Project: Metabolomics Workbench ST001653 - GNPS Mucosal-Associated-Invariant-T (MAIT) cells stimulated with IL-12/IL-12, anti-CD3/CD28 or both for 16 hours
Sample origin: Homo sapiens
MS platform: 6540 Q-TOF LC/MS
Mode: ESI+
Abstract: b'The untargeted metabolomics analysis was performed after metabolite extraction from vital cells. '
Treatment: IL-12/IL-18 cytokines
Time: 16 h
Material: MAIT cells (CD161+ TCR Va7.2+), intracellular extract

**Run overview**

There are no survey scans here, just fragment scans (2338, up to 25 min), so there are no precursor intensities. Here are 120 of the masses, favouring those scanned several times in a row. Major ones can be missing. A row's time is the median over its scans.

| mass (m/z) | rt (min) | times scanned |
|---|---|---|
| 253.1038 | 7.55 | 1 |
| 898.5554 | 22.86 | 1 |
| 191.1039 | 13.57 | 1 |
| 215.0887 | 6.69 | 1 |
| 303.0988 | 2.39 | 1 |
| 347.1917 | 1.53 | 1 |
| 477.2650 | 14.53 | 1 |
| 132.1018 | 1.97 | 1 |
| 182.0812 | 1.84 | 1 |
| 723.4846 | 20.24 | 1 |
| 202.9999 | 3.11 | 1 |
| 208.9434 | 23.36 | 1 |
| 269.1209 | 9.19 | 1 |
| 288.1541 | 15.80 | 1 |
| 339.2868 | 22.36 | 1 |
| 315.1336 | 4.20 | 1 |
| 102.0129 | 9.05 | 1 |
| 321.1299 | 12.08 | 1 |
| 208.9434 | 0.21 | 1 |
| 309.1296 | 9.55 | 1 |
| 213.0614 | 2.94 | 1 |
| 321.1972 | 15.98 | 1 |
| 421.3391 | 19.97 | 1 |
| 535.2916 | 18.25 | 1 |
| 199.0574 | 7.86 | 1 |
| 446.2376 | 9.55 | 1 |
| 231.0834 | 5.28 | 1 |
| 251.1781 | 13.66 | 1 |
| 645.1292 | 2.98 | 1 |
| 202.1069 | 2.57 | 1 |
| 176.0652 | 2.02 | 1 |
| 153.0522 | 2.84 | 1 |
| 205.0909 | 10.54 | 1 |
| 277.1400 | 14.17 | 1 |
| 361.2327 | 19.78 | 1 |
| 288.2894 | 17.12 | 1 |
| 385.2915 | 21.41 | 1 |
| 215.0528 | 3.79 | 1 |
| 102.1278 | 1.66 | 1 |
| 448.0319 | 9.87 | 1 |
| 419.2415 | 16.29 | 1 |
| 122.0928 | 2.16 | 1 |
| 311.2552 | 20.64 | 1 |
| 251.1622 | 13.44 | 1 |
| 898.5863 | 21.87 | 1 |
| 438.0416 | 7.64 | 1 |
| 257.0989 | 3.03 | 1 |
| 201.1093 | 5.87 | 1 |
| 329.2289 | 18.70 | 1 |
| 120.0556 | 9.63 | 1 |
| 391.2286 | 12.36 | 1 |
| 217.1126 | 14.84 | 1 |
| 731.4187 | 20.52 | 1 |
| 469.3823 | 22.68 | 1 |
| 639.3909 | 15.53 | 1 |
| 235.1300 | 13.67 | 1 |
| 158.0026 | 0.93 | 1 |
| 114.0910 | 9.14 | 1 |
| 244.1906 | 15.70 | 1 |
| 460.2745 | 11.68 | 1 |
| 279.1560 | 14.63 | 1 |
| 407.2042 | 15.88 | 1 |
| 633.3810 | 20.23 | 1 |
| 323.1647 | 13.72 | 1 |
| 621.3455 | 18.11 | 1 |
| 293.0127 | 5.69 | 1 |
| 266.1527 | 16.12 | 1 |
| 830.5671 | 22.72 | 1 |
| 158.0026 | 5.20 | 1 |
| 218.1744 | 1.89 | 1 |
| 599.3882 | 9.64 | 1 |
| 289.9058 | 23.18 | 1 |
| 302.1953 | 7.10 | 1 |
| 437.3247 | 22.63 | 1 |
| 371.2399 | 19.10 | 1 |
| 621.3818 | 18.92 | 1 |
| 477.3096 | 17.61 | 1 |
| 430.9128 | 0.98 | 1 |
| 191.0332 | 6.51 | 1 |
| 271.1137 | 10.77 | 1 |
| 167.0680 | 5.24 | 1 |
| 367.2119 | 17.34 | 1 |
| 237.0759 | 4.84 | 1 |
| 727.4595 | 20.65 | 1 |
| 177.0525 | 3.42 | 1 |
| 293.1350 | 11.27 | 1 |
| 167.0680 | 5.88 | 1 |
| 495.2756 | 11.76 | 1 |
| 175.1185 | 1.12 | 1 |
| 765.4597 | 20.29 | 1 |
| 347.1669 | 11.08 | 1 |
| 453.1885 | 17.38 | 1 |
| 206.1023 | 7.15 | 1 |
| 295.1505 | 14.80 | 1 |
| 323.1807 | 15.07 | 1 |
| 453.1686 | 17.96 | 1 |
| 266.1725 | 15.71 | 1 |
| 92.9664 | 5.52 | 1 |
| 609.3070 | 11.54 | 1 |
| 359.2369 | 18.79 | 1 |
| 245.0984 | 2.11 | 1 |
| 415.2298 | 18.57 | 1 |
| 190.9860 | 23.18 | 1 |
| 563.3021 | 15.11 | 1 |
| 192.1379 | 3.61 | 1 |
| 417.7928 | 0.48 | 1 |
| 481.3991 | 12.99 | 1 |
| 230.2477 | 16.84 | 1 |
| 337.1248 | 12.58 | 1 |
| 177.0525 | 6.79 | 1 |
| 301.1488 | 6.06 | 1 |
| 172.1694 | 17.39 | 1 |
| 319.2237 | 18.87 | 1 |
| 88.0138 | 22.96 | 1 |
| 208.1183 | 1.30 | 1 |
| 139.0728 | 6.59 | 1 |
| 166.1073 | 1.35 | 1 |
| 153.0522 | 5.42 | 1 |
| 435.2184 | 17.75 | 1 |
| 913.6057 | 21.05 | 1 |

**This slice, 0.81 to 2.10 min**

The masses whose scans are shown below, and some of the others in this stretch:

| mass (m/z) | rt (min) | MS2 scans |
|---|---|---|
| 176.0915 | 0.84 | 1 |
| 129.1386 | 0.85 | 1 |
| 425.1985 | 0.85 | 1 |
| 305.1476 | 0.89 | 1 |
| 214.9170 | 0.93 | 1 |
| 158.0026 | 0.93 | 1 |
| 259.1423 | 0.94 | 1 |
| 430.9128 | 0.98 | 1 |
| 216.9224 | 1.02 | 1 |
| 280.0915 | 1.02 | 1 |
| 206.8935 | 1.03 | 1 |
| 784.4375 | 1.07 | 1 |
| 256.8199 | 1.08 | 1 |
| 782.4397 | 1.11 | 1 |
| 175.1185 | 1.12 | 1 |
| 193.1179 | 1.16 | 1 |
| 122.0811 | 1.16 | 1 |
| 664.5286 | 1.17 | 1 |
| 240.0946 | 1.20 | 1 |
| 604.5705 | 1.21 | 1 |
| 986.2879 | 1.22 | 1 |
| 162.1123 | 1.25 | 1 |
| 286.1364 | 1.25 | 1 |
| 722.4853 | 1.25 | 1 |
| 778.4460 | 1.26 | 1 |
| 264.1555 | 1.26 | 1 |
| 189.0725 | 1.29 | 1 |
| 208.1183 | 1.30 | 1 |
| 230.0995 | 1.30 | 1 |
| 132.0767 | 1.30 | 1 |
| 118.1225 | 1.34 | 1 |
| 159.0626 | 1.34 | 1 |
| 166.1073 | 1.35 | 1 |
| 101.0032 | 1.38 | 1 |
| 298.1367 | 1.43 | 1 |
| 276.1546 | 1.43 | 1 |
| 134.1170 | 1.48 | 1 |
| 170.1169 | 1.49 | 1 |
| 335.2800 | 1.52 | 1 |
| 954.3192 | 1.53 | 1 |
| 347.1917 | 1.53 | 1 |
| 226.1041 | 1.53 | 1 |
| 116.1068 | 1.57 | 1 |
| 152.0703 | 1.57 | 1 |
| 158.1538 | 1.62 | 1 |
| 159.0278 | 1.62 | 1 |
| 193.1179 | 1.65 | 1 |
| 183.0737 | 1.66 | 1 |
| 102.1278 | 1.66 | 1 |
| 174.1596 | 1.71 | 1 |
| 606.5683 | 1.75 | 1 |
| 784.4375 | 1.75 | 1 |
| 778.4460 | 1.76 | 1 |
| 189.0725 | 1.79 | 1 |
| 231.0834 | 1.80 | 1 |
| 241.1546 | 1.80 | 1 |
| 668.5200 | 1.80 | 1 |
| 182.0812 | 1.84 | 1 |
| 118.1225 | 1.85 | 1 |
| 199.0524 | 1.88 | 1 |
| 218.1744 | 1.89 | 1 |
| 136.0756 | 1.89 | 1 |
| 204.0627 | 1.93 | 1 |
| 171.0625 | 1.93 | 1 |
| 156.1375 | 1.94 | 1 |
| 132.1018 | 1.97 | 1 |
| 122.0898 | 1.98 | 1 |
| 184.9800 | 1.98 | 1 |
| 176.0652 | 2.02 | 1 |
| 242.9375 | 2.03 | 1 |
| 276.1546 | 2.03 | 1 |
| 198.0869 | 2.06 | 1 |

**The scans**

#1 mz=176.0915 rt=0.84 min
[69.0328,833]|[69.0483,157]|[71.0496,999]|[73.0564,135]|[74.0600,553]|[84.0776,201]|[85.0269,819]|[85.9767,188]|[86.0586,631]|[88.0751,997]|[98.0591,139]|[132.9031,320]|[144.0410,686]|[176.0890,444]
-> Likely formula C7H13NO4 ([M+H]+, ion C7H14NO4+). Estimated probability 0.83.

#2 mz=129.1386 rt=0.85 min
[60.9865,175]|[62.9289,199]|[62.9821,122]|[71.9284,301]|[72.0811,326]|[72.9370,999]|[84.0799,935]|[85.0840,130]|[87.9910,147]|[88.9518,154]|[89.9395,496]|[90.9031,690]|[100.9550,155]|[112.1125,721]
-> Precursor loses NH3 to 112.1125, C2H7N to 84.0799. The ion is C7H17N2+. May be an in-source fragment. Much of the strong signal is not assigned to this ion.

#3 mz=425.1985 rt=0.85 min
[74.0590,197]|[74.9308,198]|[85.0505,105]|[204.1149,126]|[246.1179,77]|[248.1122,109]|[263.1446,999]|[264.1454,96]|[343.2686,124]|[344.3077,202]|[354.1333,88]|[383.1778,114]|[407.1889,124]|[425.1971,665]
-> Precursor loses H2O to 407.1889, C6H10O5 to 263.1446.

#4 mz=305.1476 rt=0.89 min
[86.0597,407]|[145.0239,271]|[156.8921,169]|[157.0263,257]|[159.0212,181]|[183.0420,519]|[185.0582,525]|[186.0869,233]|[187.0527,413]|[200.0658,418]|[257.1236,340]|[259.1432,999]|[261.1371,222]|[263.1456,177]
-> Precursor loses CH2O2 to 259.1432.

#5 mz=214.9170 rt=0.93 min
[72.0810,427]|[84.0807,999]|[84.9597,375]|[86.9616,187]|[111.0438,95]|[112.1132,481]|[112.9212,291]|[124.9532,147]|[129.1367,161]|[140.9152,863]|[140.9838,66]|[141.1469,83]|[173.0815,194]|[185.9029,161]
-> Unknown.

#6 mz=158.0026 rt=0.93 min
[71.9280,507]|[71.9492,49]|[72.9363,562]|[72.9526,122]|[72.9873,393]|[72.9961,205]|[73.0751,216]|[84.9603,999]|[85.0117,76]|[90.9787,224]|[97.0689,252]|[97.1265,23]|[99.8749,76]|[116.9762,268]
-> Reads as inorganic or metal-containing ion. Estimated probability 0.65.

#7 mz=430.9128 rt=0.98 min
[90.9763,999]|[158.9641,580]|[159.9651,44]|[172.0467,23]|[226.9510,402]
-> Reads as salt cluster ion. Estimated probability 0.80.

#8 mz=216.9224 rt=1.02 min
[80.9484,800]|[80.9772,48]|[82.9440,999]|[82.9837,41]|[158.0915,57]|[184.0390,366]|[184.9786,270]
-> Reads as inorganic or metal-containing ion. Estimated probability 0.65.

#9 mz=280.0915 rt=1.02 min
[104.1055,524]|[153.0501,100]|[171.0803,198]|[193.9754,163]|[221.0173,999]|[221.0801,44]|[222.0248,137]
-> Precursor loses C3H9N to 221.0173. Tentatively Glycero-3-phosphocholine, C[N+](C)(C)CCOP(=O)([O-])OCC(O)CO (C8H20NO6P, [M+Na]+). Estimated probability 0.62. Class: Glycerophospholipids. A better scan would help confirm this.
Ranked candidates for C8H20NO6P [M+Na]+: Glycero-3-phosphocholine, C[N+](C)(C)CCOP(=O)([O-])OCC(O)CO, p=62% | beta-glycerylphosphocholine, C[N+](C)(C)CCOP(=O)([O-])OC(CO)CO, p=8% | not listed, p=30%

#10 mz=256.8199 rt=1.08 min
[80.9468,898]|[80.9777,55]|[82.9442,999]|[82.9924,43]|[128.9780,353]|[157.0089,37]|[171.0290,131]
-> Reads as inorganic or metal-containing ion. Estimated probability 0.65.

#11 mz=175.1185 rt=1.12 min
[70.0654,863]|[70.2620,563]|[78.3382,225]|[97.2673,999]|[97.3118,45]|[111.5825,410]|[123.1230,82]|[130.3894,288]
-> The ion is C6H15N4O2+. A better scan would help confirm this. Much of the strong signal is not assigned to this ion.

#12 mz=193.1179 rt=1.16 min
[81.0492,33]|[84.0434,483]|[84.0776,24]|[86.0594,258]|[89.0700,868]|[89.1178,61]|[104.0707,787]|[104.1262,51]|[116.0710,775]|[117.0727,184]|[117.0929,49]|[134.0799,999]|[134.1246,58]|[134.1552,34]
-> Likely formula C7H16N2O4 ([M+H]+, ion C7H17N2O4+). Estimated probability 0.93. Class: Carboxylic acids and derivatives.
Ranked candidates for C7H16N2O4 [M+H]+: NC(=O)CCNC(CO)(CO)CO, p=29% | not listed, p=71%

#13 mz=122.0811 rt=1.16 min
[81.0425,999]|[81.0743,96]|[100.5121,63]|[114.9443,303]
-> The ion is C4H12NO3+.

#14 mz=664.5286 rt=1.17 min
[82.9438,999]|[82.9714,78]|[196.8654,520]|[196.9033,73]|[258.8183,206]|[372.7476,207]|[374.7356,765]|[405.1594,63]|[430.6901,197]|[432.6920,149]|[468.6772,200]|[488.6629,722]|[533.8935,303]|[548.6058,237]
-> Reads as inorganic or metal-containing ion. Estimated probability 0.65.

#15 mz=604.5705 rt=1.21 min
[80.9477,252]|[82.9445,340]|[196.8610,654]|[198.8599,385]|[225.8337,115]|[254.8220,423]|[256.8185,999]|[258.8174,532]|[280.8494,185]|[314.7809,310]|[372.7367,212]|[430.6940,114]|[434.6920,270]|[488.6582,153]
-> Reads as inorganic or metal-containing ion. Estimated probability 0.65.

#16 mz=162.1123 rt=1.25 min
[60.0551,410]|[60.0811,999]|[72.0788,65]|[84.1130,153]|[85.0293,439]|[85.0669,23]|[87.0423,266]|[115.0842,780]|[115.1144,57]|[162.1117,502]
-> The ion is C7H16NO3+.

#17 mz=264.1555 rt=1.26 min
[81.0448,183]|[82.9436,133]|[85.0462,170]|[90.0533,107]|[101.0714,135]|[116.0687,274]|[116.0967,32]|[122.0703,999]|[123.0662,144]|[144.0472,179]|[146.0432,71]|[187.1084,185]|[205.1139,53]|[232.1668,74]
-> Unassigned.

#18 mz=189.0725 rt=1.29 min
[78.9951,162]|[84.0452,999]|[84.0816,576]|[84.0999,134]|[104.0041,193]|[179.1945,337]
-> No confident match or formula.

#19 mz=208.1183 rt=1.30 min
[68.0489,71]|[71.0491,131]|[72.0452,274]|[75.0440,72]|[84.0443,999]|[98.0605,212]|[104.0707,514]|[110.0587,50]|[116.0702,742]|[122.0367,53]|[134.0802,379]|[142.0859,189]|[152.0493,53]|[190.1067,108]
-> The ion is C8H18NO5+. Estimated probability 1.00.

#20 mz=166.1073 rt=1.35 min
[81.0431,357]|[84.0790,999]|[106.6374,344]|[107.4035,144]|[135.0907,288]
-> Ion formula probably C6H16NO4+.

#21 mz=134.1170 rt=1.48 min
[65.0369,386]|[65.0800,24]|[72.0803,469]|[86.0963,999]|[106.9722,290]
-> Likely formula C6H15NO2 ([M+H]+, ion C6H16NO2+). Estimated probability 0.91.

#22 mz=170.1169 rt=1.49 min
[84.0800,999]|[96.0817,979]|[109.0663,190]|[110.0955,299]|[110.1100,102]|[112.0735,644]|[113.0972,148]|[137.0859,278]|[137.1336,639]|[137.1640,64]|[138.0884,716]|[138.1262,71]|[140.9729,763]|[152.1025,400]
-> Precursor loses C2H4O2 to 110.0955. Ion formula probably C9H16NO2+. Much of the strong signal is not assigned to this ion.

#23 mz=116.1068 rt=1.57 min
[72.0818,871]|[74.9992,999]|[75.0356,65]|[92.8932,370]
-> The ion is C6H14NO+. Much of the strong signal is not assigned to this ion.

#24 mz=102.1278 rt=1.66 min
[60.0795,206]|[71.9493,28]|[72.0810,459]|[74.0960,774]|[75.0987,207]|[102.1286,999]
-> Likely formula C6H15N ([M+H]+, ion C6H16N+). Estimated probability 0.98. Class: Organonitrogen compounds.
Ranked candidates for C6H15N [M+H]+: Triethylamine, CCN(CC)CC, p=43% | hexylamine, CCCCCCN, p=12% | not listed, p=45%

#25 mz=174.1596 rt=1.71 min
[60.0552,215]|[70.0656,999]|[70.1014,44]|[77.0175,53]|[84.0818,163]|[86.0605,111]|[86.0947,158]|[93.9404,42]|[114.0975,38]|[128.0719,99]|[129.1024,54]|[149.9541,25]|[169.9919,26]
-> Ion formula probably C8H20N3O+. Estimated probability 0.65.

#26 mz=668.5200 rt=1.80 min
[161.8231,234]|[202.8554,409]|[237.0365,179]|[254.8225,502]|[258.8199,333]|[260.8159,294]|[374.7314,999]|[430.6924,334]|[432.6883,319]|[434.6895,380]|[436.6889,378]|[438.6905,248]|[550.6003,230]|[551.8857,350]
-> Reads as inorganic or metal-containing ion. Estimated probability 0.65.

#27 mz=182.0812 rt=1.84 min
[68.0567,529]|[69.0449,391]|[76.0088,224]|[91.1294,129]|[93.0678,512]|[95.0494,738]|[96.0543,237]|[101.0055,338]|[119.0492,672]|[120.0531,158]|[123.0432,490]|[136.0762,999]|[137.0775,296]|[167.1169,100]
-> Likely formula C9H11NO3 ([M+H]+, ion C9H12NO3+). Estimated probability 0.90. Class: Carboxylic acids and derivatives.
Ranked candidates for C9H11NO3 [M+H]+: Tyrosine, NC(Cc1ccc(O)cc1)C(=O)O, p=21% | o-Tyrosine, NC(Cc1ccccc1O)C(=O)O, p=8% | 1-(aminomethyl)-1,3-dihydro-2-benzofuran-4,5-diol, NCC1OCc2c1ccc(O)c2O, p=4% | 3-Hydroxyphenylalanine, NC(Cc1cccc(O)c1)C(=O)O, p=4% | not listed, p=63%

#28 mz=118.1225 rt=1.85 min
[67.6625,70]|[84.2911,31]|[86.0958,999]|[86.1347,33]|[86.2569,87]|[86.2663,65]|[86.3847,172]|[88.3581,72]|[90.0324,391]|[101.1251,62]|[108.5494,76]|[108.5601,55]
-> Precursor loses CH4O to 86.0958. Likely formula C6H15NO ([M+H]+, ion C6H16NO+). Estimated probability 0.93.

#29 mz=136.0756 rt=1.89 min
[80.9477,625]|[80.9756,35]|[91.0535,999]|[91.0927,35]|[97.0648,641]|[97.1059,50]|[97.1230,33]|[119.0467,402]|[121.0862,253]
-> The ion is C8H10NO+. Estimated probability 1.00.

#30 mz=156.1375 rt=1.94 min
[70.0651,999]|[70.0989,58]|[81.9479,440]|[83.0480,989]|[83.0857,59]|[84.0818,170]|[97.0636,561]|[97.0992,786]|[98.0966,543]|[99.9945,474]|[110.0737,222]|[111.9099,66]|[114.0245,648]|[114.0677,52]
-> Precursor loses C3H9N to 97.0636. Ion formula probably C9H18NO+.

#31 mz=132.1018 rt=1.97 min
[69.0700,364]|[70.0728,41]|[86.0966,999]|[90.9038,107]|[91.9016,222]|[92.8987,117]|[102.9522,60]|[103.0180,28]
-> Likely formula C6H13NO2 ([M+H]+, ion C6H14NO2+). Estimated probability 0.99. Class: Carboxylic acids and derivatives.
Ranked candidates for C6H13NO2 [M+H]+: Leucine, CC(C)CC(N)C(=O)O, p=34% | Norleucine, CCCCC(N)C(=O)O, p=6% | Isoleucine, CCC(C)C(N)C(=O)O, p=5% | not listed, p=55%

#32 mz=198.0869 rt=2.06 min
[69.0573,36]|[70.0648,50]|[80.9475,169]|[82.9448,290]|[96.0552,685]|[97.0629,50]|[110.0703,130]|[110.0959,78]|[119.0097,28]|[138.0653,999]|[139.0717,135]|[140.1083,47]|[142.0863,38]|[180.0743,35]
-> Likely formula C8H11N3O3 ([M+H]+, ion C8H12N3O3+). Estimated probability 0.96.
Ranked candidates for C8H11N3O3 [M+H]+: 3-(2-acetamido-1H-imidazol-5-yl)propanoic acid, CC(=O)Nc1ncc(CCC(=O)O)[nH]1, p=18% | CC(=O)Nc1nc[nH]c1CCC(=O)O (in silico), p=3% | not listed, p=79%

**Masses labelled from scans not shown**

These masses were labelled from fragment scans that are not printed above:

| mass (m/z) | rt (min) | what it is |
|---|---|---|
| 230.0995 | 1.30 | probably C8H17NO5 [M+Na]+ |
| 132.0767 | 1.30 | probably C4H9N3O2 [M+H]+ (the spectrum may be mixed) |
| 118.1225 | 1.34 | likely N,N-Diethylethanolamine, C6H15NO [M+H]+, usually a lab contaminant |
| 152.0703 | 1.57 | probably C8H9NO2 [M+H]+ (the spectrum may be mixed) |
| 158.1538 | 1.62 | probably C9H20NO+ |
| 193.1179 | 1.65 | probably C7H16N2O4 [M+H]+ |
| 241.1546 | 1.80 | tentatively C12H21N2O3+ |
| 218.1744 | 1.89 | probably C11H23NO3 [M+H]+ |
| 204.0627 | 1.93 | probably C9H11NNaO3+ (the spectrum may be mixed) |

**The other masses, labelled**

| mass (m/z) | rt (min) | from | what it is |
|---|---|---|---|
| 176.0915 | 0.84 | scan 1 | probably C7H13NO4 [M+H]+ |
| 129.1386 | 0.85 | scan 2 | probably C7H17N2+ (the spectrum may be mixed) |
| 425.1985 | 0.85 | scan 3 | unknown |
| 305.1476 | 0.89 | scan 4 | unknown |
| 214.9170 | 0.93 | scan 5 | unknown |
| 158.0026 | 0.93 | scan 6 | probably an inorganic or metal-containing ion |
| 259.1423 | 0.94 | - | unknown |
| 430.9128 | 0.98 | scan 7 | probably a salt cluster ion |
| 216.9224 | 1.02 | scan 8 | probably an inorganic or metal-containing ion |
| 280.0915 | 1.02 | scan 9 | tentatively Glycero-3-phosphocholine, C8H20NO6P [M+Na]+ |
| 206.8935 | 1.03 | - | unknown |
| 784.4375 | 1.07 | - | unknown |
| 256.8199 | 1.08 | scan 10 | probably an inorganic or metal-containing ion |
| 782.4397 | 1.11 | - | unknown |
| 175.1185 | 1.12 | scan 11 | probably C6H15N4O2+ (the spectrum may be mixed) |
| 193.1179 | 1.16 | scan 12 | probably C7H16N2O4 [M+H]+ |
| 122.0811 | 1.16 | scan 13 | probably C4H12NO3+ |
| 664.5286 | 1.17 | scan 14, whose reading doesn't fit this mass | unknown |
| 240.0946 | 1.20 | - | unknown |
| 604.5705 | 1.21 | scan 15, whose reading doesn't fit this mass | unknown |
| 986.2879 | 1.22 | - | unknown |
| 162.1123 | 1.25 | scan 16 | probably C7H16NO3+ |
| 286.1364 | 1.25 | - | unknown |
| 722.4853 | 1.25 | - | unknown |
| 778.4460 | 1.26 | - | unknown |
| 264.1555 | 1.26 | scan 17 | unknown |
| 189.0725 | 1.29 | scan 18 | unknown |
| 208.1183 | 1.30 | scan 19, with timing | probably [M+H]+ of the molecule that gives 230.0995 (C8H17NO5) |
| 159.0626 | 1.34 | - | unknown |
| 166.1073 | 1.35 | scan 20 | tentatively C6H16NO4+ |
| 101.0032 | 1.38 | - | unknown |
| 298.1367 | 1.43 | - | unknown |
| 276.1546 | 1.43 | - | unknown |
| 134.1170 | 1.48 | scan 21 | probably C6H15NO2 [M+H]+ |
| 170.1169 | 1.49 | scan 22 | tentatively C9H16NO2+ (the spectrum may be mixed) |
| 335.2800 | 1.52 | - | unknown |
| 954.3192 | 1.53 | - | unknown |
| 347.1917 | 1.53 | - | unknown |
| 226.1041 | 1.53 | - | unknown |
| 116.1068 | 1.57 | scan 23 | probably C6H14NO+ (the spectrum may be mixed) |
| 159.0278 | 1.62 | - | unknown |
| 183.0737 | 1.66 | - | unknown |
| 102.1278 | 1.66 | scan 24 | probably C6H15N [M+H]+ |
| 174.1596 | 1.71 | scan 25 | tentatively C8H20N3O+ |
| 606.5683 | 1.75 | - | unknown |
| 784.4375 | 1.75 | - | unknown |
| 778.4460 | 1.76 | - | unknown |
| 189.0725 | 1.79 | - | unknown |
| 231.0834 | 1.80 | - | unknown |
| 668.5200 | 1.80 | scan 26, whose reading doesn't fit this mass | unknown |
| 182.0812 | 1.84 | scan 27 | probably C9H11NO3 [M+H]+ |
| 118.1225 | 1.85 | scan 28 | probably C6H15NO [M+H]+ |
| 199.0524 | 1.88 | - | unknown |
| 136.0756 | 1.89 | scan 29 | C8H10NO+ |
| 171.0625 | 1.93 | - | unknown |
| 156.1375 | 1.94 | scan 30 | tentatively C9H18NO+ |
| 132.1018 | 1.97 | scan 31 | probably C6H13NO2 [M+H]+ |
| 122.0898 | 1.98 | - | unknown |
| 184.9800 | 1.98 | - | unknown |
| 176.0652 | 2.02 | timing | probably [M+2Na-H]+ of the molecule that gives 132.1018 (C6H13NO2) |
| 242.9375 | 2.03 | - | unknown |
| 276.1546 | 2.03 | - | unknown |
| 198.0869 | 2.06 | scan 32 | probably C8H11N3O3 [M+H]+ |

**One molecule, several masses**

- At 1.30 min, 2 masses probably come from one molecule, C8H17NO5: 230.0995 [M+Na]+ and 208.1183 [M+H]+.
- At 1.97 min, 2 masses probably come from one molecule, C6H13NO2: 132.1018 [M+H]+ and 176.0652 [M+2Na-H]+.